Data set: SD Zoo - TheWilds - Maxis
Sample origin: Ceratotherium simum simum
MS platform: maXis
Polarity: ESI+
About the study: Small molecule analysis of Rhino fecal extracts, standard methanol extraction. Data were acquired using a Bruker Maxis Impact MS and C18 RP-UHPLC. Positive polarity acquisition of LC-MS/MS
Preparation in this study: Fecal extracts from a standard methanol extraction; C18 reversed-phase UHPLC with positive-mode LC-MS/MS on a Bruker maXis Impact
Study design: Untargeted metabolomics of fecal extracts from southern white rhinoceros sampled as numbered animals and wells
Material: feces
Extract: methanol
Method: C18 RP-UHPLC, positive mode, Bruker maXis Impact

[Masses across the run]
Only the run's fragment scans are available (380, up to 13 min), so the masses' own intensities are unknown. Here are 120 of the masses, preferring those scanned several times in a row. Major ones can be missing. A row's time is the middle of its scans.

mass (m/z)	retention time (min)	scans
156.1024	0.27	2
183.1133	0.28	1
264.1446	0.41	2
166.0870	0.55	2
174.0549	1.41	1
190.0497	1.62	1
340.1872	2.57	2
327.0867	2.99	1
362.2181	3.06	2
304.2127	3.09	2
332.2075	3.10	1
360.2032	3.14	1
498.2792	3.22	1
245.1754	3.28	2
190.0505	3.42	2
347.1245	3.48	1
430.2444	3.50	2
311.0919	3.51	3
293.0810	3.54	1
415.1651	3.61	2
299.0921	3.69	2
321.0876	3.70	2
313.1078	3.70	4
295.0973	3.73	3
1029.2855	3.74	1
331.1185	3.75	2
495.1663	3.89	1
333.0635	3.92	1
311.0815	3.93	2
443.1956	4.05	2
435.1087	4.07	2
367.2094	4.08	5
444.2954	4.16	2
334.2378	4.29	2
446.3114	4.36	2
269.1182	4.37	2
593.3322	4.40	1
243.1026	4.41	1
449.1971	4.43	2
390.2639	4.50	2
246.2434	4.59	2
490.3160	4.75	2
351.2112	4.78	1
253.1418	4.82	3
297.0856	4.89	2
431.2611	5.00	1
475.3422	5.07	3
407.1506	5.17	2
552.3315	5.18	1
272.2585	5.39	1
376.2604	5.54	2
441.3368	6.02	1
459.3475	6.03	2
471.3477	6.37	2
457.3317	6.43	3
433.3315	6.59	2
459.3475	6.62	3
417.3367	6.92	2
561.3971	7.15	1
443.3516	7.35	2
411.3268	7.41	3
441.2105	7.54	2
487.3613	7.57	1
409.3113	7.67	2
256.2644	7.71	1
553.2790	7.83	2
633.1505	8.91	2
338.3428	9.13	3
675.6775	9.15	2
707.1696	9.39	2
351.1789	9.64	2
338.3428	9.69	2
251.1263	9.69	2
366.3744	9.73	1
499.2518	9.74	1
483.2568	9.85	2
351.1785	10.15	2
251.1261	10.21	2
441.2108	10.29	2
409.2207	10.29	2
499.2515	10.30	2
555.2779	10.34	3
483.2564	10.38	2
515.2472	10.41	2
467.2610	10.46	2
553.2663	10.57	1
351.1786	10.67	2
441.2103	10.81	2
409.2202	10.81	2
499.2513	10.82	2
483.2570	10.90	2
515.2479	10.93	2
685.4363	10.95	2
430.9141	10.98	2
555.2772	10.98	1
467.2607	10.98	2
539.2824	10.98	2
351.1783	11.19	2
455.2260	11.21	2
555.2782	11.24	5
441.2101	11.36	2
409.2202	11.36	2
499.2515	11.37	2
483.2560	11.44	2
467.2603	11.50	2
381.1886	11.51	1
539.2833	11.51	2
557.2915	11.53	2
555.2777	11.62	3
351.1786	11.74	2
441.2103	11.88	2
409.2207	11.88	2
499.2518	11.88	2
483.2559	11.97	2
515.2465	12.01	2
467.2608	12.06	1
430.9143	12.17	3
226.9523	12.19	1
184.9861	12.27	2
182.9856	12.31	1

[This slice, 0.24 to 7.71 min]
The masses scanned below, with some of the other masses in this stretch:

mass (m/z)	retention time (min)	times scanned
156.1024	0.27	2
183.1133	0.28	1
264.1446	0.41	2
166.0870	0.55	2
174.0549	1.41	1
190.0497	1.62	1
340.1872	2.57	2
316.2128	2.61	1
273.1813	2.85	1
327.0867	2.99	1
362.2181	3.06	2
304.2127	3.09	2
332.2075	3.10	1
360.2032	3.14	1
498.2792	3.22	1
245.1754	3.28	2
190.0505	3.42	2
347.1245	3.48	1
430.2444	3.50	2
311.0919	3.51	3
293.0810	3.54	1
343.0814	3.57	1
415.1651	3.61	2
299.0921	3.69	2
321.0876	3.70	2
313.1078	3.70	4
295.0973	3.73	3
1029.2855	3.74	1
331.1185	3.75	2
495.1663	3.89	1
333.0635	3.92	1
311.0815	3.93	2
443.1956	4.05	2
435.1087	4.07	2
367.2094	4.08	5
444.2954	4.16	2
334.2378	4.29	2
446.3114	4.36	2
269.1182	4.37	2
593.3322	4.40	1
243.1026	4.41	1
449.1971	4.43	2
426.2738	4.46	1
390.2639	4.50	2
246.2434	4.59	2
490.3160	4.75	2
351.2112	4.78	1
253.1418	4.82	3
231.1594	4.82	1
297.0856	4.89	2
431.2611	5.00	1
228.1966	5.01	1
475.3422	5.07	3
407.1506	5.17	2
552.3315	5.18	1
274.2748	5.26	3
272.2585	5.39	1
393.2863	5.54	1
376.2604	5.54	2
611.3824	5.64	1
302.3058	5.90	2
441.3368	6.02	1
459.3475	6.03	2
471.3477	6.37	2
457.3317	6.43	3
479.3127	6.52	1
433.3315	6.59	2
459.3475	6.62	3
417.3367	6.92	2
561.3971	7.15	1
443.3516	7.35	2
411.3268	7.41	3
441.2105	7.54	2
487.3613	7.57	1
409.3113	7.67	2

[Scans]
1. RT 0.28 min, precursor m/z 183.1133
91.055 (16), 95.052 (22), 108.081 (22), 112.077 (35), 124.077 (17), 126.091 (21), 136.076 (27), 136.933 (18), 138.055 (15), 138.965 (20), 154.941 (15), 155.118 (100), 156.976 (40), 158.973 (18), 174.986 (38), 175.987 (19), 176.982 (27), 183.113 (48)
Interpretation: Composition C9H15N2O2+; not identified further.
Annotated peaks: 91.055 C7H7+ (C2H8N2O2 lost); 108.081 C7H10N+ (C2H5NO2 lost); 112.077 C6H10NO+ (C3H5NO lost); 124.077 C7H10NO+ (C2H5NO lost); 126.091 C7H12NO+ (C2H3NO lost); 136.076 C8H10NO+ (CH5NO lost); 138.055 C7H8NO2+ (C2H7N lost); 155.118 C8H15N2O+ (CO lost); 183.113 precursor

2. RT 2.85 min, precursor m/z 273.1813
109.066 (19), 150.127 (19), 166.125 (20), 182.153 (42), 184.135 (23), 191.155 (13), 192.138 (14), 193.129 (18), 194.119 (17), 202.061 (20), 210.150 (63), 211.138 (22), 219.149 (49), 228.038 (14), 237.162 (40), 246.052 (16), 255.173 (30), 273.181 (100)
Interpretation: Best ion formula, uncertain: C13H25N2O4+.
Annotated peaks: 109.066 C7H9O+; 150.127 C10H16N+; 166.125 C10H16NO+; 182.153 C11H20NO+ (C2H5NO3 lost); 184.135 C10H18NO2+ (C3H7NO2 lost); 191.155 C12H19N2+; 192.138 C12H18NO+; 194.119 C11H16NO2+; 210.150 C12H20NO2+ (CH5NO2 lost); 219.149 C13H19N2O+ (3 H2O lost); 237.162 C13H21N2O2+ (2 H2O lost); 255.173 C13H23N2O3+ (H2O lost); 273.181 precursor

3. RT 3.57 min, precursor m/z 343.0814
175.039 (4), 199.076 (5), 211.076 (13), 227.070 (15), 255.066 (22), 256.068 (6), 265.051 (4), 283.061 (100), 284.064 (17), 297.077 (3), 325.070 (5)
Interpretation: Ion C18H15O7+, likely [M+H]+ of C18H14O7; structure open.
Annotated peaks: 199.076 C13H11O2+; 211.076 C14H11O2+; 227.070 C14H11O3+; 255.066 C15H11O4+ (C3H4O3 lost); 265.051 C16H9O4+ (C2H6O3 lost); 283.061 C16H11O5+ (C2H4O2 lost); 325.070 C18H13O6+ (H2O lost)

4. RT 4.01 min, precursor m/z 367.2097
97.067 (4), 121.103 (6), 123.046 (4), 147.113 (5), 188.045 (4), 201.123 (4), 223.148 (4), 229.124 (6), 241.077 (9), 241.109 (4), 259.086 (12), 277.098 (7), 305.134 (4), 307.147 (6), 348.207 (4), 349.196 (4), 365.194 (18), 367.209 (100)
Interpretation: Best ion formula, uncertain: C18H32NaO6+. This scan alone may not settle the call.

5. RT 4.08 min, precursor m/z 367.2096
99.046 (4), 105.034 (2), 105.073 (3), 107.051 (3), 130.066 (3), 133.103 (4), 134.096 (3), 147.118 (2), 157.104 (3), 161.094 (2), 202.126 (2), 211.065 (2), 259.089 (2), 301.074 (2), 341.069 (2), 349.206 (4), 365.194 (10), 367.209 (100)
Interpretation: Best ion formula, uncertain: C18H32NaO6+. This scan alone may not settle the call.

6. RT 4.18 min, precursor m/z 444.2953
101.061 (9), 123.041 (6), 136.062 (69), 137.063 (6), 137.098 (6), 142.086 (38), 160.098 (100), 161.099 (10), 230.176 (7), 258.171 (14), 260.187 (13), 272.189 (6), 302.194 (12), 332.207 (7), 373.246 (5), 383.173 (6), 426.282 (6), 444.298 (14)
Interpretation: Formula candidates: C21H43NNaO7+, score 0.10. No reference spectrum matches.

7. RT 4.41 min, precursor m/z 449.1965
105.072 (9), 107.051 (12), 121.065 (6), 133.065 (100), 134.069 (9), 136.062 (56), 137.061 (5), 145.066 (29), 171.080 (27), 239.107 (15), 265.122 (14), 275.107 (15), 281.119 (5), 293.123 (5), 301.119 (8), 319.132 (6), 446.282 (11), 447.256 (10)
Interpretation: Ion C27H29O6+, likely [M+H]+ of C27H28O6; structure open.
Annotated peaks: 105.072 C8H9+; 107.051 C7H7O+; 121.065 C8H9O+; 133.065 C9H9O+; 137.061 C8H9O2+; 145.066 C10H9O+; 171.080 C12H11O+; 239.107 C16H15O2+; 265.122 C18H17O2+; 275.107 C19H15O2+; 281.119 C18H17O3+; 319.132 C21H19O3+

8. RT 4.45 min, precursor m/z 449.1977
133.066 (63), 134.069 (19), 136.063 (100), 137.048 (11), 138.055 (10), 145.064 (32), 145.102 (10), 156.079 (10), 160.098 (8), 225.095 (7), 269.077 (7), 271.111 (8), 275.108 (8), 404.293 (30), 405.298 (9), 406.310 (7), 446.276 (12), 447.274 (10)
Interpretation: Composition C27H29O6+; not identified further. This scan alone may not settle the call. Some main peaks are unassigned, so the spectrum may be mixed.

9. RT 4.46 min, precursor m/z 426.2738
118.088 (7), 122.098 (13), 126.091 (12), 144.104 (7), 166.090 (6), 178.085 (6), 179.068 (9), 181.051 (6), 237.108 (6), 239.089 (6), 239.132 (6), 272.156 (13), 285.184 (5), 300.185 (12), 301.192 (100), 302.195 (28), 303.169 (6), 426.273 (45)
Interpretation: Small ions: 122.098 C8H12N+, 118.088 C5H12NO2+. Formula: undetermined. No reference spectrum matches.

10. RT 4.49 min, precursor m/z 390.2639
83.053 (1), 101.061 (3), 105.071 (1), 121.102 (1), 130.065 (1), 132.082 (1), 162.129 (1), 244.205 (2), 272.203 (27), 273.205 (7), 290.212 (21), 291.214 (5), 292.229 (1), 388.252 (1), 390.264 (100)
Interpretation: Ion C23H36NO4+, likely [M+H]+ of C23H35NO4; structure open.
Annotated peaks: 101.061 C5H9O2+; 105.071 C8H9+; 272.203 C18H26NO+; 290.212 C18H28NO2+; 292.229 C18H30NO2+ (C5H6O2 lost); 390.264 precursor

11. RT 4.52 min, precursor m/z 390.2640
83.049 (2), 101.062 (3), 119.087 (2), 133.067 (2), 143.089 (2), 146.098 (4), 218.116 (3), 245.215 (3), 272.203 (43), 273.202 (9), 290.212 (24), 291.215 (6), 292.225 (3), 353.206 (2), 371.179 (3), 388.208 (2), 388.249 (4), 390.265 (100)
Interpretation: Ion C23H36NO4+, likely [M+H]+ of C23H35NO4; structure open.
Annotated peaks: 83.049 C5H7O+; 119.087 C9H11+; 133.067 C9H9O+; 146.098 C10H12N+; 272.203 C18H26NO+; 290.212 C18H28NO2+; 292.225 C18H30NO2+ (C5H6O2 lost); 390.265 precursor

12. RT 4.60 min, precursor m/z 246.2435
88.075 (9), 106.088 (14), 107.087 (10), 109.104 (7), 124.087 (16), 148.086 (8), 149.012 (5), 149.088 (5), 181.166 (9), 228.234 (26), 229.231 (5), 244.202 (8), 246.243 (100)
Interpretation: Composition C14H32NO2+; not identified further. This scan alone may not settle the call.

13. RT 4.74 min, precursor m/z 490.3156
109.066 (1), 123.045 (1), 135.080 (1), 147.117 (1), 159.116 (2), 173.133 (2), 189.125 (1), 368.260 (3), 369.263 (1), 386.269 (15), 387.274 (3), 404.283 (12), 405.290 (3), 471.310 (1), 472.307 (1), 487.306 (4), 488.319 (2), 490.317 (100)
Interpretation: Best ion formula, uncertain: C28H44NO6+. This scan alone may not settle the call.
Annotated peaks: 109.066 C7H9O+; 135.080 C9H11O+; 147.117 C11H15+; 159.116 C12H15+; 173.133 C13H17+; 368.260 C24H34NO2+; 386.269 C24H36NO3+; 404.283 C24H38NO4+ (C4H6O2 lost); 472.307 C28H42NO5+ (H2O lost); 490.317 precursor

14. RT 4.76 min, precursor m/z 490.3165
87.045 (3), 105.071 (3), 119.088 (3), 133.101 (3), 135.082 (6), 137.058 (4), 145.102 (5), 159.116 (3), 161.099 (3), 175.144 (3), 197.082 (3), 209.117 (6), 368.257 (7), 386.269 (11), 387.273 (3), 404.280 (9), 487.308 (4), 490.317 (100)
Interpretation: Best ion formula, uncertain: C28H44NO6+.
Chance of each structure for C28H40O6 [M+NH4]+: Dihydrowithaferin A, CC1=C(CO)C(=O)OC(C(C)C2CCC3C4CC5OC56C(O)CCC(=O)C6(C)C4CCC23C)C1 0.07; CC(CC(O)C(C)C1CCC2C3CC4OC45C(O)CCC(=O)C5(C)C3CCC12C)=C1COC1=O 0.04; not listed 0.89
Annotated peaks: 87.045 C4H7O2+; 105.071 C8H9+; 133.101 C10H13+; 135.082 C9H11O+; 145.102 C11H13+; 159.116 C12H15+; 197.082 C10H13O4+; 209.117 C12H17O3+; 386.269 C24H36NO3+; 404.280 C24H38NO4+ (C4H6O2 lost); 490.317 precursor

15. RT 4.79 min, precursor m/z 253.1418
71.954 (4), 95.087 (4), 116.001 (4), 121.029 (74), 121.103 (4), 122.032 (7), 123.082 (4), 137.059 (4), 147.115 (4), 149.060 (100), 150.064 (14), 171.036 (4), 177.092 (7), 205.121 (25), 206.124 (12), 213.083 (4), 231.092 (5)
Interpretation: Composition C12H22NaO4+; not identified further. This ion alone may not settle the call.

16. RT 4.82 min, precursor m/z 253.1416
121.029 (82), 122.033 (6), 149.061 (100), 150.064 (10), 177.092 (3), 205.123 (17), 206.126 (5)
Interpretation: Composition C12H22NaO4+; not identified further. This ion alone may not settle the call.

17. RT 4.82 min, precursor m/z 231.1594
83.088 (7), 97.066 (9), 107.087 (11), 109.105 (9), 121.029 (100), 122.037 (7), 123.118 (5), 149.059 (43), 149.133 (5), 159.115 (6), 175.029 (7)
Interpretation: Composition C12H23O4+; not identified further.

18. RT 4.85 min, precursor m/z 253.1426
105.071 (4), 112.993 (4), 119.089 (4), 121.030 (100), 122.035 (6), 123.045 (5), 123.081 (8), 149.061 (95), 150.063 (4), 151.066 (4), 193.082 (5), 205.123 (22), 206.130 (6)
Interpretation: Composition C12H22NaO4+; not identified further. This ion alone may not settle the call.

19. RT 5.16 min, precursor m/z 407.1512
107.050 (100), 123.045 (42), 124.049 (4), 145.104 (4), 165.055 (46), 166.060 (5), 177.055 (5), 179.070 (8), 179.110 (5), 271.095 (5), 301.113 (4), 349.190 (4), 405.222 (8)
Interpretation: Ion C24H23O6+, likely [M+H]+ of C24H22O6; structure open. This scan alone may not settle the call.
Annotated peaks: 107.050 C7H7O+; 145.104 C11H13+; 165.055 C9H9O3+; 177.055 C10H9O3+; 179.070 C10H11O3+; 271.095 C16H15O4+

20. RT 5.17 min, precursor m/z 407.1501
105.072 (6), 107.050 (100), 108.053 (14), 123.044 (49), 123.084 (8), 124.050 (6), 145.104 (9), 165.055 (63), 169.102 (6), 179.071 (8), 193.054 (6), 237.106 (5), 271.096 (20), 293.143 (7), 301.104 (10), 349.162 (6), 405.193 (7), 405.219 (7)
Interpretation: Ion C24H23O6+, likely [M+H]+ of C24H22O6; structure open.
Annotated peaks: 105.072 C8H9+; 107.050 C7H7O+; 165.055 C9H9O3+; 169.102 C13H13+; 179.071 C10H11O3+; 271.096 C16H15O4+

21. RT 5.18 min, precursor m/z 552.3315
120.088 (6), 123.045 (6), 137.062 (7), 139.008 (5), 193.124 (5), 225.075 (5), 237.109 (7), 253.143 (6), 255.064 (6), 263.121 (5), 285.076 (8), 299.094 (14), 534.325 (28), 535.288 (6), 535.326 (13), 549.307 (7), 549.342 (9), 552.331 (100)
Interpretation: Best ion formula, uncertain: C33H46NO6+. This scan alone may not settle the call.
Annotated peaks: 137.062 C8H9O2+; 193.124 C12H17O2+; 225.075 C11H13O5+; 253.143 C14H21O4+; 255.064 C15H11O4+; 285.076 C16H13O5+; 299.094 C17H15O5+; 534.325 C33H44NO5+ (H2O lost); 552.331 precursor

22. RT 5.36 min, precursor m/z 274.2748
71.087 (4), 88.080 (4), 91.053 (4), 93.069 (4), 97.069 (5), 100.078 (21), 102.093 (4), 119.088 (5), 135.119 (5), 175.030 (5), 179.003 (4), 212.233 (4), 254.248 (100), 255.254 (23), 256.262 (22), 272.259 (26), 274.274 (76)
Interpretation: Composition C16H36NO2+; not identified further.

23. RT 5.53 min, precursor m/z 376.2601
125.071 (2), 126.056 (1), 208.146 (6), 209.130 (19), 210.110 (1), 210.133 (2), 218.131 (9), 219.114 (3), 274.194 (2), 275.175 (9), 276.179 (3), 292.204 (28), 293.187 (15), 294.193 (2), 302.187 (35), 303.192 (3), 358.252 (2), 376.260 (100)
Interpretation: [M+H]+ of C21H33N3O3, probably CC(C)(C)C(=O)Nc1cc(NC(=O)C(C)(C)C)cc(NC(=O)C(C)(C)C)c1. Class: Benzene and substituted derivatives.
Chance of each structure for C21H33N3O3 [M+H]+: CC(C)(C)C(=O)Nc1cc(NC(=O)C(C)(C)C)cc(NC(=O)C(C)(C)C)c1 0.71; not listed 0.29
Annotated peaks: 125.071 C6H9N2O+; 126.056 C6H8NO2+; 208.146 C11H18N3O+; 209.130 C11H17N2O2+; 218.131 C12H16N3O+; 219.114 C12H15N2O2+; 274.194 C16H24N3O+; 275.175 C16H23N2O2+ (piece *c1cc(NC(=O)C(C)(C)C)cc(NC(=O)C(C)(C)C)c1); 292.204 C16H26N3O2+ (piece *Nc1cc(NC(=O)C(C)(C)C)cc(NC(=O)C(C)(C)C)c1); 293.187 C16H25N2O3+ (C5H9N lost); 302.187 C17H24N3O2+ (C4H10O lost); 358.252 C21H32N3O2+ (H2O lost); 376.260 precursor

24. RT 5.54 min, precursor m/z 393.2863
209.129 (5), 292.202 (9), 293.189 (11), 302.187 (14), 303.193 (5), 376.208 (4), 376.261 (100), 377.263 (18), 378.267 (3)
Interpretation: Appears at about the same time as scan 23, and together they fit one molecule, C21H33N3O3, as [M+H]+ there and [M+NH4]+ here. Tentatively CC(C)(C)C(=O)Nc1cc(NC(=O)C(C)(C)C)cc(NC(=O)C(C)(C)C)c1 (C21H33N3O3, [M+NH4]+). Class: Benzene and substituted derivatives.
Chance of each structure for C21H33N3O3 [M+NH4]+: CC(C)(C)C(=O)Nc1cc(NC(=O)C(C)(C)C)cc(NC(=O)C(C)(C)C)c1 0.67; N-[3,5-bis(2-methylbutanoylamino)phenyl]-2-methylbutanamide, CCC(C)C(=O)Nc1cc(NC(=O)C(C)CC)cc(NC(=O)C(C)CC)c1 0.05; not listed 0.28
Annotated peaks: 209.129 C11H17N2O2+; 292.202 C16H26N3O2+; 293.189 C16H25N2O3+; 376.261 C21H34N3O3+ (NH3 lost)

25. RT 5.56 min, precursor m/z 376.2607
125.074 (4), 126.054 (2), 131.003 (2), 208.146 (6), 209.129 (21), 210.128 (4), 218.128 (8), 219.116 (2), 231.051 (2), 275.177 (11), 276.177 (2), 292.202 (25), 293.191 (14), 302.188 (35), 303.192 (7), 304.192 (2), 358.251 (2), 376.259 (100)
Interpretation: [M+H]+ of C21H33N3O3, probably CC(C)(C)C(=O)Nc1cc(NC(=O)C(C)(C)C)cc(NC(=O)C(C)(C)C)c1. Class: Benzene and substituted derivatives.
Chance of each structure for C21H33N3O3 [M+H]+: CC(C)(C)C(=O)Nc1cc(NC(=O)C(C)(C)C)cc(NC(=O)C(C)(C)C)c1 0.71; not listed 0.29
Annotated peaks: 126.054 C6H8NO2+; 208.146 C11H18N3O+; 209.129 C11H17N2O2+; 218.128 C12H16N3O+; 219.116 C12H15N2O2+; 275.177 C16H23N2O2+ (piece *c1cc(NC(=O)C(C)(C)C)cc(NC(=O)C(C)(C)C)c1); 292.202 C16H26N3O2+ (piece *Nc1cc(NC(=O)C(C)(C)C)cc(NC(=O)C(C)(C)C)c1); 302.188 C17H24N3O2+ (C4H10O lost); 358.251 C21H32N3O2+ (H2O lost); 376.259 precursor

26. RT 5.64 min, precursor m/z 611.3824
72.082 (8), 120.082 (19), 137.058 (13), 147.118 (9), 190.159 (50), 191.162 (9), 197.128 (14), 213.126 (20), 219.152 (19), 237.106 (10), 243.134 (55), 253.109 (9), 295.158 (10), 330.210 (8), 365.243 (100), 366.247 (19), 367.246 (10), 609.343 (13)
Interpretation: Small ions: 72.082 C4H10N+. Formula: undetermined. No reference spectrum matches.

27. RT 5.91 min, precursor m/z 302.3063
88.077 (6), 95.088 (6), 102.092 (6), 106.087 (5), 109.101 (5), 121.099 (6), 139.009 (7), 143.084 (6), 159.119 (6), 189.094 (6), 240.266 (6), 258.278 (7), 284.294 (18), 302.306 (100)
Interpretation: Ion C18H40NO2+, likely [M+H]+ of C18H39NO2; structure open.
Chance of each structure: 2,2'-(Tetradecylimino)diethanol, CCCCCCCCCCCCCCN(CCO)CCO as [M+H]+ 0.07; stearic acid, CCCCCCCCCCCCCCCCCC(=O)O as [M+NH4]+ 0.04; not listed 0.89
Annotated peaks: 88.077 C4H10NO+; 95.088 C7H11+; 102.092 C5H12NO+; 106.087 C4H12NO2+; 109.101 C8H13+; 258.278 C16H36NO+ (C2H4O lost); 284.294 C18H38NO+ (H2O lost); 302.306 precursor

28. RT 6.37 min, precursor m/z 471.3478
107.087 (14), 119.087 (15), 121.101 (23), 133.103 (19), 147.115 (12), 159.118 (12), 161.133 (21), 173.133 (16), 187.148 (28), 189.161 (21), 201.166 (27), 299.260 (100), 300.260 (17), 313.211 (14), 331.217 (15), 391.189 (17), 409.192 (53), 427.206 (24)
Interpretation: Best ion formula, uncertain: C30H47O4+. Class: Prenol lipids.
Annotated peaks: 107.087 C8H11+; 119.087 C9H11+; 121.101 C9H13+; 133.103 C10H13+; 159.118 C12H15+; 161.133 C12H17+; 173.133 C13H17+; 187.148 C14H19+; 201.166 C15H21+; 299.260 C18H35O3+

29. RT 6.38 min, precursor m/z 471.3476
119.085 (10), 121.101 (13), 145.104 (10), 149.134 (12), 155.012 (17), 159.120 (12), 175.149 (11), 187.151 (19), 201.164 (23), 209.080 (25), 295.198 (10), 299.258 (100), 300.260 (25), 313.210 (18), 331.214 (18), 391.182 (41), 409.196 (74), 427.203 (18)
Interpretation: Best ion formula, uncertain: C30H47O4+. This scan alone may not settle the call. Some main peaks are unassigned, so the spectrum may be mixed.

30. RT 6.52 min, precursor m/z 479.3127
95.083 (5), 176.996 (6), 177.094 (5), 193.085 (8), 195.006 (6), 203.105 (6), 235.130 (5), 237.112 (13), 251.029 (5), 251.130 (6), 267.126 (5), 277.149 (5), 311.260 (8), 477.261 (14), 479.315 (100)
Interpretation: Best ion formula, uncertain: C29H44NaO4+. This ion alone may not settle the call.
Annotated peaks: 177.094 C11H13O2+; 203.105 C11H16NaO2+; 235.130 C12H20NaO3+; 251.130 C14H19O4+; 479.315 precursor

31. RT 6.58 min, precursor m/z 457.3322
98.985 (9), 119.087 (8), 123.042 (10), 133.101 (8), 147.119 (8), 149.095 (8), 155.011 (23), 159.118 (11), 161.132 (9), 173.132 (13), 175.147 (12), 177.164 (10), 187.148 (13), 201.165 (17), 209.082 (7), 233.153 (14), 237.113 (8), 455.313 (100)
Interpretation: Composition C29H45O4+; not identified further. This scan alone may not settle the call.

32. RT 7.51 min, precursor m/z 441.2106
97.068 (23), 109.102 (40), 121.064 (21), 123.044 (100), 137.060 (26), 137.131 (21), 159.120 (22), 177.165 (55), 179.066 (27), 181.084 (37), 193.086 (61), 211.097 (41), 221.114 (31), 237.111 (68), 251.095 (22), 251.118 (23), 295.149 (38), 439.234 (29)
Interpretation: Ion C20H34NaO9+, likely [M+Na]+ of C20H34O9; structure open. This scan alone may not settle the call.
Annotated peaks: 109.102 C8H13+; 177.165 C13H21+; 181.084 C8H14NaO3+; 221.114 C11H18NaO3+

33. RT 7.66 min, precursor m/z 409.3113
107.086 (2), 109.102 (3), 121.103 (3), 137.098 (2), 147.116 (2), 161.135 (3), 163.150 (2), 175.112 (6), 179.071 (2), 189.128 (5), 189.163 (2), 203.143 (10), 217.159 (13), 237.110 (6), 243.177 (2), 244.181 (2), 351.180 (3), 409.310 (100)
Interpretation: Best ion formula, uncertain: C28H41O2+. This scan alone may not settle the call.
Chance of each structure for C28H40O2 [M+H]+: CC1CC(=O)CC2(C)C1CCC1(C)C2CC=C2C3=C(CCC(C)(C)C3=O)CCC21C 0.16; ganodesterone, CC(C)C(C)C=CC(C)C1CCC2C3=CC(=O)C4=CC(=O)CCC4(C)C3CCC21C 0.05; CC1(C)CC(=O)C2=C(C1)C1=CCC3C(C)(CCC4C(C)(C)C(=O)CCC43C)C1CC2 0.05; not listed 0.74
Annotated peaks: 107.086 C8H11+; 109.102 C8H13+; 121.103 C9H13+; 137.098 C9H13O+; 147.116 C11H15+; 161.135 C12H17+; 163.150 C12H19+; 175.112 C12H15O+; 189.128 C13H17O+; 189.163 C14H21+; 203.143 C14H19O+; 217.159 C15H21O+; 243.177 C17H23O+; 409.310 precursor

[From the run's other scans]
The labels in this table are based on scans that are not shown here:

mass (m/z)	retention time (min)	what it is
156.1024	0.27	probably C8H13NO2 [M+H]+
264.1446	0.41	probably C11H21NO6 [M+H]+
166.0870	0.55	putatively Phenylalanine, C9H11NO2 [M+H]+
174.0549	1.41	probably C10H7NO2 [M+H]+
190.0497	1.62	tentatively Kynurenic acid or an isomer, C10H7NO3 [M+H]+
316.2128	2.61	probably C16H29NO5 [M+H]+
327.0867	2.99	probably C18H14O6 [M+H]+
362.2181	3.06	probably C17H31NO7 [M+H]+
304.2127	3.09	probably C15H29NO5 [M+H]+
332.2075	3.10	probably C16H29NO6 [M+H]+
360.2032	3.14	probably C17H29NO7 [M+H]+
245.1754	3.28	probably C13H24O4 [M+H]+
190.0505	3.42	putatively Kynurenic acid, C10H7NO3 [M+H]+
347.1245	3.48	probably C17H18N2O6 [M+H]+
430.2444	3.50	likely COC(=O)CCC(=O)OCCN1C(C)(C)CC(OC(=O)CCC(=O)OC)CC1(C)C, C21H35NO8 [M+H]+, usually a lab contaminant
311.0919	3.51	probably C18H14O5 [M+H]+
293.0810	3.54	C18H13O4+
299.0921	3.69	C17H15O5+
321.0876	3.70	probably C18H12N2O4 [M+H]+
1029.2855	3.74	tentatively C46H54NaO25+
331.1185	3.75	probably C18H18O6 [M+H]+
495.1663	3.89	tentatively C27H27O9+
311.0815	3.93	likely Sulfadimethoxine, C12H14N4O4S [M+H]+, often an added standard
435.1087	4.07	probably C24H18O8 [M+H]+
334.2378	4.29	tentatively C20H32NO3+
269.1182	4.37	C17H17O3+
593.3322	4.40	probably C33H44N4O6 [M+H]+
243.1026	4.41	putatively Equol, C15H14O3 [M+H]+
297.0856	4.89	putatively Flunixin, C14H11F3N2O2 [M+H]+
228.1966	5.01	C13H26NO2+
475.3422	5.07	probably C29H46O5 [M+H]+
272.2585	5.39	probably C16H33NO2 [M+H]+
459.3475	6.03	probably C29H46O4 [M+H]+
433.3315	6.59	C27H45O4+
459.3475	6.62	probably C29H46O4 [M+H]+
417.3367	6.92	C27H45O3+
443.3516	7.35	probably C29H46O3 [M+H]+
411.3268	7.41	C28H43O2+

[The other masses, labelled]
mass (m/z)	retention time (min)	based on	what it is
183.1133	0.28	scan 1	C9H15N2O2+
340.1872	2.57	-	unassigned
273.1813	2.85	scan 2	tentatively C13H25N2O4+
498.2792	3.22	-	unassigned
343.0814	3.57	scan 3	probably C18H14O7 [M+H]+
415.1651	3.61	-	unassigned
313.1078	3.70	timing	probably [M+H-H2O]+ of the molecule that gives 331.1185 (C18H18O6)
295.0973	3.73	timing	probably [M+H-2H2O]+ of the molecule that gives 331.1185 (C18H18O6)
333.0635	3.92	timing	probably [M+Na]+ of the molecule that gives 311.0815 (likely Sulfadimethoxine), often an added standard
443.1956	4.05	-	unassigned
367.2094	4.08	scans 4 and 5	tentatively C18H32NaO6+
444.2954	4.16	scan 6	unassigned
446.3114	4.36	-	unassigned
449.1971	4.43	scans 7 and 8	probably C27H28O6 [M+H]+
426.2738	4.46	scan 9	unassigned
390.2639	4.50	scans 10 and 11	probably C23H35NO4 [M+H]+
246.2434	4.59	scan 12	probably C14H32NO2+
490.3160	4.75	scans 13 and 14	tentatively C28H44NO6+
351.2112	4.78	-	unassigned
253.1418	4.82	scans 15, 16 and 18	probably C12H22NaO4+
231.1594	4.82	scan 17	probably C12H23O4+
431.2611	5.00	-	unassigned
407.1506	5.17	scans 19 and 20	probably C24H22O6 [M+H]+
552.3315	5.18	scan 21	tentatively C33H46NO6+
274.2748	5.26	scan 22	probably C16H36NO2+
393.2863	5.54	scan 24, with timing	probably [M+NH4]+ of the molecule that gives 376.2604 (C21H33N3O3), usually a lab contaminant
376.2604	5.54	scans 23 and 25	likely CC(C)(C)C(=O)Nc1cc(NC(=O)C(C)(C)C)cc(NC(=O)C(C)(C)C)c1, C21H33N3O3 [M+H]+, usually a lab contaminant
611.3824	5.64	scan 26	unassigned
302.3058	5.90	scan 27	probably C18H39NO2 [M+H]+
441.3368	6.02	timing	probably [M+H-H2O]+ of the molecule that gives 459.3475 (C29H46O4)
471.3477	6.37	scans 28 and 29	tentatively C30H47O4+
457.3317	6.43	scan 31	probably C29H45O4+
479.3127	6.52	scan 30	tentatively C29H44NaO4+
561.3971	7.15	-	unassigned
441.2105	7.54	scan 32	probably C20H34O9 [M+Na]+
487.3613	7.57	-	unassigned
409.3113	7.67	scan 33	tentatively C28H41O2+

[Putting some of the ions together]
- At 3.75 min, 3 masses probably come from one molecule, C18H18O6: 331.1185 [M+H]+, 313.1078 [M+H-H2O]+ and 295.0973 [M+H-2H2O]+.
- At 3.93 min, 2 masses probably come from one molecule, likely Sulfadimethoxine (C12H14N4O4S), often an added standard: 311.0815 [M+H]+ and 333.0635 [M+Na]+.
- At 5.54 min, 2 masses probably come from one molecule, likely CC(C)(C)C(=O)Nc1cc(NC(=O)C(C)(C)C)cc(NC(=O)C(C)(C)C)c1 (C21H33N3O3), usually a lab contaminant: 376.2604 [M+H]+ and 393.2863 [M+NH4]+.
- At 6.03 min, 2 masses probably come from one molecule, C29H46O4: 459.3475 [M+H]+ and 441.3368 [M+H-H2O]+.